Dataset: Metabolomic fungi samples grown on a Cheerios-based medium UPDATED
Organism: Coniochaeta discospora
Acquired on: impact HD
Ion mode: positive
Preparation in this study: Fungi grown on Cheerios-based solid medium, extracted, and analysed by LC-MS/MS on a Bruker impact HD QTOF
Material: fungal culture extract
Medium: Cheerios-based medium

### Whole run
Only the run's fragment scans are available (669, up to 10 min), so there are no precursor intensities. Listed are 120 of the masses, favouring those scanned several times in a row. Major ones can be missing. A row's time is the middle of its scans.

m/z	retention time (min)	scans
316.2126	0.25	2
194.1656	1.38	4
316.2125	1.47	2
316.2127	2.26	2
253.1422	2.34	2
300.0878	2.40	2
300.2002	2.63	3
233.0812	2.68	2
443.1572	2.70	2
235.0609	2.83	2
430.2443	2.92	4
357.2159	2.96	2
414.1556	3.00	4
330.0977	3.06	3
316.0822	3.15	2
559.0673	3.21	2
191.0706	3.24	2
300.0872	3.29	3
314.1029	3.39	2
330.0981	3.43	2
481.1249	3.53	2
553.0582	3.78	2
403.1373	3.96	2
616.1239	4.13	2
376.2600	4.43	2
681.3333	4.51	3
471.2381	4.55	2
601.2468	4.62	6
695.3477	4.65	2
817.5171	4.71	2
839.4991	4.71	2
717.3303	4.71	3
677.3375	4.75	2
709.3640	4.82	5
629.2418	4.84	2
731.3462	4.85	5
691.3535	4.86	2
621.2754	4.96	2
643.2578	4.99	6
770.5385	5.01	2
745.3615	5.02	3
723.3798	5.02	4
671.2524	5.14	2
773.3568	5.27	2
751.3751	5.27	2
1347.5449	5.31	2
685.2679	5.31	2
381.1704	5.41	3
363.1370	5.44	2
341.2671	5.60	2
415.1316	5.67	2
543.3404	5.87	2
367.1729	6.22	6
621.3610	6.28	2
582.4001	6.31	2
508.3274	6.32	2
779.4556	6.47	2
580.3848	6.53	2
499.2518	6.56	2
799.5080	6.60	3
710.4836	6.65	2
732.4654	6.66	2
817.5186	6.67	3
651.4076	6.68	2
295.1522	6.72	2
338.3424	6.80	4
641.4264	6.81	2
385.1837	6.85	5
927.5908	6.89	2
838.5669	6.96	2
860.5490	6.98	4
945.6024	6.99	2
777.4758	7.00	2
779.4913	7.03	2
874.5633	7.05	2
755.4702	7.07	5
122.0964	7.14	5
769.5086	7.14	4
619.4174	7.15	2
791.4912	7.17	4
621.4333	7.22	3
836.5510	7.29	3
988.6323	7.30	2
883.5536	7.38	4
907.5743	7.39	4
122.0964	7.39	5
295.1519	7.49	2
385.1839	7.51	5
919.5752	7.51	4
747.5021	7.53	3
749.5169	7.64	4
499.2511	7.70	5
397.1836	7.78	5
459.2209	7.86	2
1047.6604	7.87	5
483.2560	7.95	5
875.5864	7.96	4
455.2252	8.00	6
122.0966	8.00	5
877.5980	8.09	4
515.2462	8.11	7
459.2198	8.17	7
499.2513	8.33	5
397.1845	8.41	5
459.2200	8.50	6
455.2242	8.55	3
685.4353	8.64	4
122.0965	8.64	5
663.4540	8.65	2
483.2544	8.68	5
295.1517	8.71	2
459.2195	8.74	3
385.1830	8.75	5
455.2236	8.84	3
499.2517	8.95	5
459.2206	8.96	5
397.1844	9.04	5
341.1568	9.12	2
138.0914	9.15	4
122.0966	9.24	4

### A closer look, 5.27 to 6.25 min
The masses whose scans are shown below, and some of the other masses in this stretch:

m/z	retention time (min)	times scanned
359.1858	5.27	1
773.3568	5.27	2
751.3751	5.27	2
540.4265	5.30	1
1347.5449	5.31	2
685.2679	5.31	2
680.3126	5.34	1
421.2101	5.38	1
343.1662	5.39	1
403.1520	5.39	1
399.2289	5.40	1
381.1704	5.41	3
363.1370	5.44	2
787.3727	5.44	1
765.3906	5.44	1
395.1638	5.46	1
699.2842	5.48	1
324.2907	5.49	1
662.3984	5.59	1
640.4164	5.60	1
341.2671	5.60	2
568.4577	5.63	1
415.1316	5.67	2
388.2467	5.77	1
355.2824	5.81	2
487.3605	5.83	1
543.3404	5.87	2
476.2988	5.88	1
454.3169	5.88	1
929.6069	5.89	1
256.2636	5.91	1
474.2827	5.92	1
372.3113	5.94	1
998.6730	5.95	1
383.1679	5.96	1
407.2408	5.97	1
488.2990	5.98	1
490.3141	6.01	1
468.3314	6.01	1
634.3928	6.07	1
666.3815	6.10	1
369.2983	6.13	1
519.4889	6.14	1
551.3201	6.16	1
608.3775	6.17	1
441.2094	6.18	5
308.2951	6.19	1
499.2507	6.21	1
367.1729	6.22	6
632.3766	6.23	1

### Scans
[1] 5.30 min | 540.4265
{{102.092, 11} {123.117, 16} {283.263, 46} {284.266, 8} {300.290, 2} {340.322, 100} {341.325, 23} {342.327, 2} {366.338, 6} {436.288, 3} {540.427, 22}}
Ion C31H58NO6+, likely [M+H]+ of C31H57NO6; structure open. (p = 0.81).
Candidates for C31H57NO6 [M+H]+, with the chance of each:
  CCCCCCCCCCCCCCCC(=O)OCCN1C(C)(C)CC(OC(=O)CCC(=O)O)CC1(C)C (in silico) 23%
  none of these 77%
Peak formulas, by exact mass:
  540.427 C31H58NO6+ precursor
  366.338 C23H44NO2+
  340.322 C21H42NO2+
  283.263 C18H35O2+
  123.117 C9H15+
  102.092 C5H12NO+

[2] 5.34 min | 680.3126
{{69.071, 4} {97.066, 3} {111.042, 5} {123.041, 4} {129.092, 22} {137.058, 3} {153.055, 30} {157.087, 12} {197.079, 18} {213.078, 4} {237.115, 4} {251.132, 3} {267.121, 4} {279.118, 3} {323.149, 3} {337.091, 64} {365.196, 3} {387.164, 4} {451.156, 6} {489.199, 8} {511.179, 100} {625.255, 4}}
Low-mass fragments fit 157.087 C8H13O3+, 153.055 C8H9O3+, 129.092 C7H13O2+. No formula scored well. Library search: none.

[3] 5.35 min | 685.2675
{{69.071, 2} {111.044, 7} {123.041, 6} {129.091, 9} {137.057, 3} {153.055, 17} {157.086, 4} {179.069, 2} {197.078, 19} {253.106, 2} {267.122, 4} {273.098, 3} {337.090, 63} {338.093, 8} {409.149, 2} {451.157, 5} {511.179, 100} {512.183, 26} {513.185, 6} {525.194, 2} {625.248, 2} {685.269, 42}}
Low-mass fragments fit 153.055 C8H9O3+, 129.091 C7H13O2+. No formula scored well. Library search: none.

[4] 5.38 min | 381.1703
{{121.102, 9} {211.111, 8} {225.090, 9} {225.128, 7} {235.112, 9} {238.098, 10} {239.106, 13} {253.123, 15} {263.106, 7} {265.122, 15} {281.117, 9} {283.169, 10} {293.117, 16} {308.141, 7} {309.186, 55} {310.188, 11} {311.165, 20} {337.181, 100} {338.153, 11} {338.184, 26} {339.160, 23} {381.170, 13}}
Reads as calcium adduct ion (CaC16H34O5Cl+). (p = 0.66)

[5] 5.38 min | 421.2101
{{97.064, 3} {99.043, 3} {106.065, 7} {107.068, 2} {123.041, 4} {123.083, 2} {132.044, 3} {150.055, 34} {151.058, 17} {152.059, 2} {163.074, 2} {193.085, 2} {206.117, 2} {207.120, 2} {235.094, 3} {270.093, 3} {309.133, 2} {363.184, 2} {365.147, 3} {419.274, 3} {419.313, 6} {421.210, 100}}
Ion C23H30N2NaO4+, likely [M+Na]+ of C23H30N2O4; structure open. Another ion of the same compound would help confirm this. (p = 0.92).
Peak formulas, by exact mass:
  421.210 C23H30N2NaO4+ precursor
  365.147 C19H22N2NaO4+
  206.117 C12H16NO2+
  193.085 C9H14NaO3+
  163.074 C8H12NaO2+
  150.055 C8H8NO2+
  132.044 C8H6NO+
  106.065 C7H8N+

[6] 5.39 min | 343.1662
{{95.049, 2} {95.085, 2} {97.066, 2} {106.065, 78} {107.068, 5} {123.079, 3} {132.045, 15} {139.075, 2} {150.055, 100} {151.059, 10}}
Low-mass fragments fit 106.065 C7H8N+. Ranked ion formulas (unconfirmed): C19H23N2O4+ 0.48. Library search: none.

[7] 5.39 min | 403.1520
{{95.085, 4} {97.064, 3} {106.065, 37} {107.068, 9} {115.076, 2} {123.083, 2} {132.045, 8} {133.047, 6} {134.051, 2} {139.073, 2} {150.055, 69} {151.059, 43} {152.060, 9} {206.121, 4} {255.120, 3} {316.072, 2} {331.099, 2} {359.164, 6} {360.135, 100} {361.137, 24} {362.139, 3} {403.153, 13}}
The ion is C23H24NaO5+. Another ion of the same compound would help confirm this.

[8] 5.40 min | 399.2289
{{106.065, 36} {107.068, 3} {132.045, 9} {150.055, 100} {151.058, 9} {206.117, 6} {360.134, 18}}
Elutes with scan 5, and the two masses fit one molecule, C23H30N2O4, as [M+Na]+ there and [M+H]+ here. [M+H]+ of C23H30N2O4; a weak lead is CCCCOC(=O)Nc1ccc(Cc2ccc(NC(=O)OCCCC)cc2)cc1 or something close to it. (p = 0.50).
Candidates for C23H30N2O4 [M+H]+, with the chance of each:
  CCCCOC(=O)Nc1ccc(Cc2ccc(NC(=O)OCCCC)cc2)cc1 20%
  CC(C)COC(=O)Nc1ccc(Cc2ccc(NC(=O)OCC(C)C)cc2)cc1 19%
  none of these 61%
Peak formulas, by exact mass:
  206.117 C12H16NO2+
  150.055 C8H8NO2+
  132.045 C8H6NO+
  106.065 C7H8N+

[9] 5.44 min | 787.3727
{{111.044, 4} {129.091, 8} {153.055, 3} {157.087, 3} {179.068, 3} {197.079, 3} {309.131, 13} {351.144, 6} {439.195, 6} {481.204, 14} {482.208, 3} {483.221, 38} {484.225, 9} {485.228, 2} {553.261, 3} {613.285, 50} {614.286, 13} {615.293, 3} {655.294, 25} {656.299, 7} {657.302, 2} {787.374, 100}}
Low-mass fragments fit 157.087 C8H13O3+, 153.055 C8H9O3+, 129.091 C7H13O2+, 111.044 C6H7O2+. No formula scored well. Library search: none.

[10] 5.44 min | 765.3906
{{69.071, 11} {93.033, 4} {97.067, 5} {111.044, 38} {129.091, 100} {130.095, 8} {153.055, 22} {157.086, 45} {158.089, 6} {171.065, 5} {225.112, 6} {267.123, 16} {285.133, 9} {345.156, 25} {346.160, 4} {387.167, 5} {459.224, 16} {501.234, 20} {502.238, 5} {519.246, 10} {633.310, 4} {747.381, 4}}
Tentative composition C36H61O17+. (p = 0.57).
Peak formulas, by exact mass:
  747.381 C36H59O16+
  519.246 C24H39O12+
  501.234 C24H37O11+
  459.224 C22H35O10+
  387.167 C18H27O9+
  345.156 C16H25O8+
  285.133 C14H21O6+
  267.123 C14H19O5+
  225.112 C12H17O4+
  171.065 C8H11O4+
  157.086 C8H13O3+
  153.055 C8H9O3+
  129.091 C7H13O2+
  111.044 C6H7O2+
  93.033 C6H5O+
  69.071 C5H9+

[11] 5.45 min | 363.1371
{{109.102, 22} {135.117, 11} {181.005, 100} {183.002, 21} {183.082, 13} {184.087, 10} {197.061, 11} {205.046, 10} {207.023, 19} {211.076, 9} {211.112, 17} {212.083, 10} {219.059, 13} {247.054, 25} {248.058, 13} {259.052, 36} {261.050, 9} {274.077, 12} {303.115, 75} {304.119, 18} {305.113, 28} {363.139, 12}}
Precursor loses C2H4O2 to 303.115. Low-mass fragments fit 135.117 C10H15+. No formula scored well. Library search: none.

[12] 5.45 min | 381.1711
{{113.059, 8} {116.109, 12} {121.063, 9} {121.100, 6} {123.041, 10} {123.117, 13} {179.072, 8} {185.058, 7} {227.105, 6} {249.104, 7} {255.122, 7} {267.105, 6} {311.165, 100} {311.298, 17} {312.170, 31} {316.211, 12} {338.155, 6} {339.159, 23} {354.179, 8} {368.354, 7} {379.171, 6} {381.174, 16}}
Tentative composition C23H25O5+. This scan alone may not settle the call. (p = 0.75).
Candidates for C23H24O5 [M+H]+, with the chance of each:
  rotiorin, CCC(C)C=C(C)C=CC1=CC2=CC3=C(C(C)=O)C(=O)OC3(C)C(=O)C2=CO1 13%
  none of these 87%
Peak formulas, by exact mass:
  339.159 C21H23O4+
  311.165 C20H23O3+
  255.122 C13H19O5+
  123.117 C9H15+
  113.059 C6H9O2+

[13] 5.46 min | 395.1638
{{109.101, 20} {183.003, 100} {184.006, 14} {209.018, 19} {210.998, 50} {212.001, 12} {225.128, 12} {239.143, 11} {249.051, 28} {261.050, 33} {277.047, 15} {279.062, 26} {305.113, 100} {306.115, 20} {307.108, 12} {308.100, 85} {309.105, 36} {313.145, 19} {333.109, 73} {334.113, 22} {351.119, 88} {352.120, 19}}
Reads as calcium adduct ion (CaC13H31N4O5S+). (p = 0.65)

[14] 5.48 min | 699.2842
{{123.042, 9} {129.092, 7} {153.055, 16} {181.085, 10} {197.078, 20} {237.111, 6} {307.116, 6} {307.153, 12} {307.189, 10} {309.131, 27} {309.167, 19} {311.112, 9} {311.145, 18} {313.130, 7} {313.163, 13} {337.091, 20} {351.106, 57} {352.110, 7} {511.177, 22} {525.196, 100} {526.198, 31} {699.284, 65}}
Tentative composition C31H48NaO16+. (p = 0.55).
Peak formulas, by exact mass:
  699.284 C31H48NaO16+ precursor
  525.196 C23H34NaO12+
  351.106 C15H20NaO8+
  313.163 C14H26NaO6+
  313.130 C15H21O7+
  311.112 C13H20NaO7+
  309.131 C14H22NaO6+
  307.189 C16H28NaO4+
  307.153 C15H24NaO5+
  307.116 C14H20NaO6+
  237.111 C11H18NaO4+
  197.078 C8H14NaO4+
  153.055 C8H9O3+
  129.092 C7H13O2+

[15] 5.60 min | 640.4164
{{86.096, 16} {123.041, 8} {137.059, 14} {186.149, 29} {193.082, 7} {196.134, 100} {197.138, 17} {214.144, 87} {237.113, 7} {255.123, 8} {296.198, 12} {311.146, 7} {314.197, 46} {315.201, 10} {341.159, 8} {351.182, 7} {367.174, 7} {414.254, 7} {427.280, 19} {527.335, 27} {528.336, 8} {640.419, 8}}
Formula C33H57N3O9, ion [M+H]+. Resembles Enniatin B (CC(C)C1OC(=O)C(C(C)C)N(C)C(=O)C(C(C)C)OC(=O)C(C(C)C)N(C)C(=O)C(C(C)C)OC(=O)C(C(C)C)N(C)C1=O) but not peak for peak; possibly an isomer.
Peak formulas, by exact mass:
  640.419 C33H58N3O9+ precursor
  527.335 C27H47N2O8+
  427.280 C22H39N2O6+
  314.197 C16H28NO5+
  214.144 C11H20NO3+
  196.134 C11H18NO2+
  186.149 C10H20NO2+
  86.096 C5H12N+

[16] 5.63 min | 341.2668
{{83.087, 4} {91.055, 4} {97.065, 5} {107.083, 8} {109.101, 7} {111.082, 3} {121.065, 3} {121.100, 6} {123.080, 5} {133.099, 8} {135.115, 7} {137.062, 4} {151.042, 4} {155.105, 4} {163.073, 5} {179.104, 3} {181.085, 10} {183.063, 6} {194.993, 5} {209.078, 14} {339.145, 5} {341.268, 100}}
Tentative composition C18H38NaO4+.

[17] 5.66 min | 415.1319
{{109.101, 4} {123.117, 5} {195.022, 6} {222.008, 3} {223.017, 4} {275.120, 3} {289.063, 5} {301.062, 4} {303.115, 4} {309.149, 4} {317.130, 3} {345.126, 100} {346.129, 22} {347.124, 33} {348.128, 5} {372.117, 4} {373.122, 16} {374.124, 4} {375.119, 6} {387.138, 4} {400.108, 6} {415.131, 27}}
[M+H]+ of C23H23ClO5; a weak lead is Rubrorotiorin, CCC(C)C=C(C)C=CC1=CC2=C(Cl)C(=O)C3(C)OC(=O)C(C(C)=O)=C3C2=CO1 or something close to it. (p = 0.50).
Candidates for C23H23ClO5 [M+H]+, with the chance of each:
  Rubrorotiorin, CCC(C)C=C(C)C=CC1=CC2=C(Cl)C(=O)C3(C)OC(=O)C(C(C)=O)=C3C2=CO1 35%
  CCC(C)C=C(C)C=CC1=CC2=C(Cl)C3=C(C(C)=O)C(=O)OC3(C)C(=O)C2=CO1 16%
  none of these 49%
Peak formulas, by exact mass:
  415.131 C23H24ClO5+ precursor
  387.138 C22H24ClO4+
  373.122 C21H22ClO4+
  345.126 C20H22ClO3+
  303.115 C18H20ClO2+
  289.063 C16H14ClO3+
  195.022 C10H8ClO2+
  123.117 C9H15+

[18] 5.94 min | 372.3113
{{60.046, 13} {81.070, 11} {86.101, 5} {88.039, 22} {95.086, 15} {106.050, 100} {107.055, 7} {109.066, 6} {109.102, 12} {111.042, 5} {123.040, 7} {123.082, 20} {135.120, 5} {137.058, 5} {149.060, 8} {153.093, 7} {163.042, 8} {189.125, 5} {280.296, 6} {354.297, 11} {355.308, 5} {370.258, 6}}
The ion is C21H42NO4+. (p = 1.00).
Peak formulas, by exact mass:
  149.060 C9H9O2+
  123.082 C8H11O+
  109.102 C8H13+
  106.050 C3H8NO3+
  95.086 C7H11+
  88.039 C3H6NO2+
  81.070 C6H9+

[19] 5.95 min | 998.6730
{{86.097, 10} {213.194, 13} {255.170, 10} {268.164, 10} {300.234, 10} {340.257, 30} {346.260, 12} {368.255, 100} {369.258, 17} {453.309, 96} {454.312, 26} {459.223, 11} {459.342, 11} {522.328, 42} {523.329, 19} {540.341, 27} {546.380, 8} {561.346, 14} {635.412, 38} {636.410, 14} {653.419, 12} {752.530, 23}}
No formula scored well. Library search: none.

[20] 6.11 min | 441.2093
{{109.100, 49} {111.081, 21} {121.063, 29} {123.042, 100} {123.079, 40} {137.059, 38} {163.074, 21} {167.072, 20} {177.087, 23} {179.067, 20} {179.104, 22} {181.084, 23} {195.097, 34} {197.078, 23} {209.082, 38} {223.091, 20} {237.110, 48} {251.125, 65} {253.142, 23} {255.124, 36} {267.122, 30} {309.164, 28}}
Tentative composition C20H34NaO9+. This scan alone may not settle the call. (p = 0.75).
Peak formulas, by exact mass:
  267.122 C12H20NaO5+
  255.124 C13H19O5+
  253.142 C12H22NaO4+
  251.125 C12H20NaO4+
  237.110 C11H18NaO4+
  197.078 C8H14NaO4+
  181.084 C8H14NaO3+
  179.104 C9H16NaO2+
  163.074 C8H12NaO2+
  137.059 C8H9O2+
  123.079 C6H12NaO+
  121.063 C6H10NaO+
  111.081 C7H11O+

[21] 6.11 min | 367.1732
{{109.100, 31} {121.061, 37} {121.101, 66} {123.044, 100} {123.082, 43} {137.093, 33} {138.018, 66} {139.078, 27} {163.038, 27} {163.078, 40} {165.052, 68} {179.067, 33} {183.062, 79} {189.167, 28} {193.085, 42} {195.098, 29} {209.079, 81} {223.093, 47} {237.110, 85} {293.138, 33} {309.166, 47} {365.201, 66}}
Low-mass fragments fit 121.101 C9H13+. No formula scored well. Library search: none.

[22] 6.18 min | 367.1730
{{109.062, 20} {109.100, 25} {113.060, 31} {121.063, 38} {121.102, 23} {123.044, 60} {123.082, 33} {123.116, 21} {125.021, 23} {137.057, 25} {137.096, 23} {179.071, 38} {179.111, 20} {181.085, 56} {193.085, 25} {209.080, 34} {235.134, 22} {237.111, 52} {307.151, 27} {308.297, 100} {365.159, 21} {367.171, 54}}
Precursor loses C2H4O2 to 307.151. Low-mass fragments fit 113.060 C6H9O2+. No formula scored well. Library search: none.

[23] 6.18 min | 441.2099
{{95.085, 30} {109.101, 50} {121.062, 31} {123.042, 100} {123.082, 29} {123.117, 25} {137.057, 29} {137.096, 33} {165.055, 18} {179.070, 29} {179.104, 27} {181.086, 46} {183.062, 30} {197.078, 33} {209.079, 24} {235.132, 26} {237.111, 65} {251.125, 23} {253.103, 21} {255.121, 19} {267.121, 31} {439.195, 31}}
Ion C20H34NaO9+, likely [M+Na]+ of C20H34O9; structure open. This scan alone may not settle the call. (p = 0.80).
Peak formulas, by exact mass:
  267.121 C12H20NaO5+
  255.121 C11H20NaO5+
  237.111 C11H18NaO4+
  235.132 C12H20NaO3+
  197.078 C8H14NaO4+
  181.086 C10H13O3+
  179.104 C9H16NaO2+
  179.070 C10H11O3+
  165.055 C9H9O3+
  137.096 C9H13O+
  137.057 C6H10NaO2+
  123.117 C9H15+
  123.082 C8H11O+
  121.062 C6H10NaO+
  109.101 C8H13+
  95.085 C7H11+

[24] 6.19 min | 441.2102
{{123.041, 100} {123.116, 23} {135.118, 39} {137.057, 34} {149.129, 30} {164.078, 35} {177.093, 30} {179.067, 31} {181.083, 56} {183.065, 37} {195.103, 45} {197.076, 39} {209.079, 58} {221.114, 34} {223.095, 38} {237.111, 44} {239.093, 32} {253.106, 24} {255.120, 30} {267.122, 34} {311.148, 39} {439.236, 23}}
Ion C20H34NaO9+, likely [M+Na]+ of C20H34O9; structure open. This scan alone may not settle the call. (p = 0.80).
Peak formulas, by exact mass:
  311.148 C14H24NaO6+
  267.122 C12H20NaO5+
  255.120 C11H20NaO5+
  253.106 C11H18NaO5+
  239.093 C12H15O5+
  237.111 C11H18NaO4+
  223.095 C10H16NaO4+
  221.114 C11H18NaO3+
  195.103 C11H15O3+
  181.083 C8H14NaO3+
  137.057 C6H10NaO2+
  135.118 C10H15+
  123.116 C9H15+

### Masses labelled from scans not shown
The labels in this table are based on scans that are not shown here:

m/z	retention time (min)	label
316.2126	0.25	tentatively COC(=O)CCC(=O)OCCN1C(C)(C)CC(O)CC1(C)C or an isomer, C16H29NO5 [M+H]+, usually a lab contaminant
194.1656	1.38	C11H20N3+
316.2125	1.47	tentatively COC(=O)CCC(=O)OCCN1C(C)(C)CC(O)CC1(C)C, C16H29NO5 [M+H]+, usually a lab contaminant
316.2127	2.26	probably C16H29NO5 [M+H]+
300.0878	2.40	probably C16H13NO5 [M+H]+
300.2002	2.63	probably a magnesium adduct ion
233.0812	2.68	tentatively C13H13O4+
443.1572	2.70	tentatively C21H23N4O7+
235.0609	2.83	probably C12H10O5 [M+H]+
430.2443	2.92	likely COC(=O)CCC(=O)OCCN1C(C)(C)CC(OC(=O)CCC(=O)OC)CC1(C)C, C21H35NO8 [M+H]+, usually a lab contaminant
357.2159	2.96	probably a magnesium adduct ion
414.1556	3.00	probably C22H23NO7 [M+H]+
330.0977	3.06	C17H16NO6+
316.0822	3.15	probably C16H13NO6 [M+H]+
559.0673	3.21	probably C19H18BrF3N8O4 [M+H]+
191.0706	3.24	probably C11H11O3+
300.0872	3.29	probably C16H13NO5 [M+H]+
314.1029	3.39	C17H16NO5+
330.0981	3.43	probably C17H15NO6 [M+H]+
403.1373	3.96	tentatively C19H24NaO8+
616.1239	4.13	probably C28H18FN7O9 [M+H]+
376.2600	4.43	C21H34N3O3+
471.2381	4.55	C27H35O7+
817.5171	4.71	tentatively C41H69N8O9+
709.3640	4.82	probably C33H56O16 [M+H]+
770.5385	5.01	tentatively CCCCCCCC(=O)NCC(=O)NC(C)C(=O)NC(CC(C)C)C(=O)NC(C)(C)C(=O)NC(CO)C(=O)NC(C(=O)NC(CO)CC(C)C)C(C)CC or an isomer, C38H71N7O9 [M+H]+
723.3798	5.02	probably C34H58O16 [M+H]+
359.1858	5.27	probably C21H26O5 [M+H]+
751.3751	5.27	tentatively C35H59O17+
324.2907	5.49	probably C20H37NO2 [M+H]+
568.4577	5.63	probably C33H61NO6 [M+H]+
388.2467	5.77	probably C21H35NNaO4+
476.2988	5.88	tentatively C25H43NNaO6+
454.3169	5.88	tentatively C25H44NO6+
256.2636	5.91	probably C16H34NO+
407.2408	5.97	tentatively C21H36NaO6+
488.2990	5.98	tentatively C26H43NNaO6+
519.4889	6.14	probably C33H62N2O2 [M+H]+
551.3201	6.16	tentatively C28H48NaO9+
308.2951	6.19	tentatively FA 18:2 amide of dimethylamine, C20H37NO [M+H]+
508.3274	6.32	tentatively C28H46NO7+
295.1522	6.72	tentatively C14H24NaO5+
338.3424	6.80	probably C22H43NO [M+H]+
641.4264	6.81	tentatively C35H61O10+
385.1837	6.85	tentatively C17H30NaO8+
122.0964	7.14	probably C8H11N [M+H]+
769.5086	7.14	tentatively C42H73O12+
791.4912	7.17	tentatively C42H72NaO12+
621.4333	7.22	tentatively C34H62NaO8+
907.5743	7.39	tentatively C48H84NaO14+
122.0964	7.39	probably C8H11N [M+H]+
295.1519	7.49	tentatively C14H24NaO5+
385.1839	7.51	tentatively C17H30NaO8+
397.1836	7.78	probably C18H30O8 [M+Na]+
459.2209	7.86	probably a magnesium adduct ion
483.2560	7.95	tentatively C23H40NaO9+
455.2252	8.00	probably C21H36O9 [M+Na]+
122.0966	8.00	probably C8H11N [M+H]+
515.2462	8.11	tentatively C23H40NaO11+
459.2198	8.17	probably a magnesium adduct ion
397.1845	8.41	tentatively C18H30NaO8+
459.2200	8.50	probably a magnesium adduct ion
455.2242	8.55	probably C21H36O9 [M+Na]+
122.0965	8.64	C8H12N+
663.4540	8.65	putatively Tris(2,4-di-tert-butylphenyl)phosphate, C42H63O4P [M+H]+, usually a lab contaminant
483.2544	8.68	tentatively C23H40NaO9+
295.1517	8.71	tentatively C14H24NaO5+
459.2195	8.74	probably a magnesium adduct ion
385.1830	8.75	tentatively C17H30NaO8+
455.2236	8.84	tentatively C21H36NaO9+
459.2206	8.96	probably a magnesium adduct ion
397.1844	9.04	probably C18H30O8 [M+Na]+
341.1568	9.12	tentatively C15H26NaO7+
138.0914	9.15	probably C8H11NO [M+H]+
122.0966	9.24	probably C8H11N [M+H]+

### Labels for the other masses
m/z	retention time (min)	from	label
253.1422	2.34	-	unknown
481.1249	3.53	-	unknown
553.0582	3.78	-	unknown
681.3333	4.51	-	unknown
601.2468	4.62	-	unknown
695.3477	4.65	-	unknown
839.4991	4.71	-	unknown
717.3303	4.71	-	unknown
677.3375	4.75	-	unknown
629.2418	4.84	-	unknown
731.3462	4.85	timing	probably [M+Na]+ of the molecule that gives 709.3640 (C33H56O16)
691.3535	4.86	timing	probably [M+H-H2O]+ of the molecule that gives 709.3640 (C33H56O16)
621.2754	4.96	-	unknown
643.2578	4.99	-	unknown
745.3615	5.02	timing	probably [M+Na]+ of the molecule that gives 723.3798 (C34H58O16)
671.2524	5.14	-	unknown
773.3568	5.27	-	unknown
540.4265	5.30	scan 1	probably C31H57NO6 [M+H]+
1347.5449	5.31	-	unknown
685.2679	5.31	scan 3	unknown
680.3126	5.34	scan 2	unknown
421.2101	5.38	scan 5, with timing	probably [M+Na]+ of the molecule that gives 399.2289 (tentatively CCCCOC(=O)Nc1ccc(Cc2ccc(NC(=O)OCCCC)cc2)cc1 or an isomer), usually a lab contaminant
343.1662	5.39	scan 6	unknown
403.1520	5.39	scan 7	probably C23H24NaO5+
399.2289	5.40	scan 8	tentatively CCCCOC(=O)Nc1ccc(Cc2ccc(NC(=O)OCCCC)cc2)cc1 or an isomer, C23H30N2O4 [M+H]+, usually a lab contaminant
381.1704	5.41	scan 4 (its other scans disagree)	probably a calcium adduct ion
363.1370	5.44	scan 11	unknown
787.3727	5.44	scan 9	unknown
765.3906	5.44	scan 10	tentatively C36H61O17+
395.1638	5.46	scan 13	probably a calcium adduct ion
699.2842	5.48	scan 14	tentatively C31H48NaO16+
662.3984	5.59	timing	probably [M+Na]+ of the molecule that gives 640.4164 (tentatively Enniatin B or an isomer)
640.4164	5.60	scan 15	tentatively Enniatin B or an isomer, C33H57N3O9 [M+H]+
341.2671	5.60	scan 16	tentatively C18H38NaO4+
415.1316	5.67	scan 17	tentatively Rubrorotiorin or an isomer, C23H23ClO5 [M+H]+
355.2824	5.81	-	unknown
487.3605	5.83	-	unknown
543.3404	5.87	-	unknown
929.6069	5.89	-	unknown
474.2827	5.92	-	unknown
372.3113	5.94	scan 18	C21H42NO4+
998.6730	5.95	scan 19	unknown
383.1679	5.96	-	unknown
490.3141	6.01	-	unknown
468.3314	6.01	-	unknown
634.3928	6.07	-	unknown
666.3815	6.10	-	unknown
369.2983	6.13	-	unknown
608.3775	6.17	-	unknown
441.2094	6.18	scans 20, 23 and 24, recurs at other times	probably C20H34O9 [M+Na]+ (perhaps background, or a peak's tail)
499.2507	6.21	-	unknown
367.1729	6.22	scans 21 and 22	unknown
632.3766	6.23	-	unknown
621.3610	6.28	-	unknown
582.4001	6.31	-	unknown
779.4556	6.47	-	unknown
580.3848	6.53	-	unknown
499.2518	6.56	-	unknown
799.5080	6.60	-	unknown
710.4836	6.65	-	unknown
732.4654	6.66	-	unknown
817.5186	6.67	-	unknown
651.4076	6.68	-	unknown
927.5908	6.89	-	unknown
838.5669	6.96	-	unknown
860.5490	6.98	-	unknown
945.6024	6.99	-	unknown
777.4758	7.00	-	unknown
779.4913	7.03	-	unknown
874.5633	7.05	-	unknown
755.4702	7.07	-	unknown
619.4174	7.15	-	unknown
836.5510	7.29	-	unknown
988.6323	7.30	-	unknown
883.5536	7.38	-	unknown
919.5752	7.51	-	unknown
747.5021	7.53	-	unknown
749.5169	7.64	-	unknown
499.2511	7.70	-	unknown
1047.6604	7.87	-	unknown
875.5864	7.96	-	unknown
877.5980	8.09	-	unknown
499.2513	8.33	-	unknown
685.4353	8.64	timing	probably [M+Na]+ of the molecule that gives 663.4540 (putatively Tris(2,4-di-tert-butylphenyl)phosphate), usually a lab contaminant
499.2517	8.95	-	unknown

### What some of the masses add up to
- At 4.82 min, 3 masses probably come from one molecule, C33H56O16: 709.3640 [M+H]+, 731.3462 [M+Na]+ and 691.3535 [M+H-H2O]+.
- At 5.02 min, 2 masses probably come from one molecule, C34H58O16: 723.3798 [M+H]+ and 745.3615 [M+Na]+.
- At 5.40 min, 2 masses probably come from one molecule, tentatively CCCCOC(=O)Nc1ccc(Cc2ccc(NC(=O)OCCCC)cc2)cc1 or an isomer (C23H30N2O4), usually a lab contaminant: 399.2289 [M+H]+ and 421.2101 [M+Na]+.
- At 5.60 min, 2 masses probably come from one molecule, tentatively Enniatin B or an isomer (C33H57N3O9): 640.4164 [M+H]+ and 662.3984 [M+Na]+.
- At 8.65 min, 2 masses probably come from one molecule, putatively Tris(2,4-di-tert-butylphenyl)phosphate (C42H63O4P), usually a lab contaminant: 663.4540 [M+H]+ and 685.4353 [M+Na]+.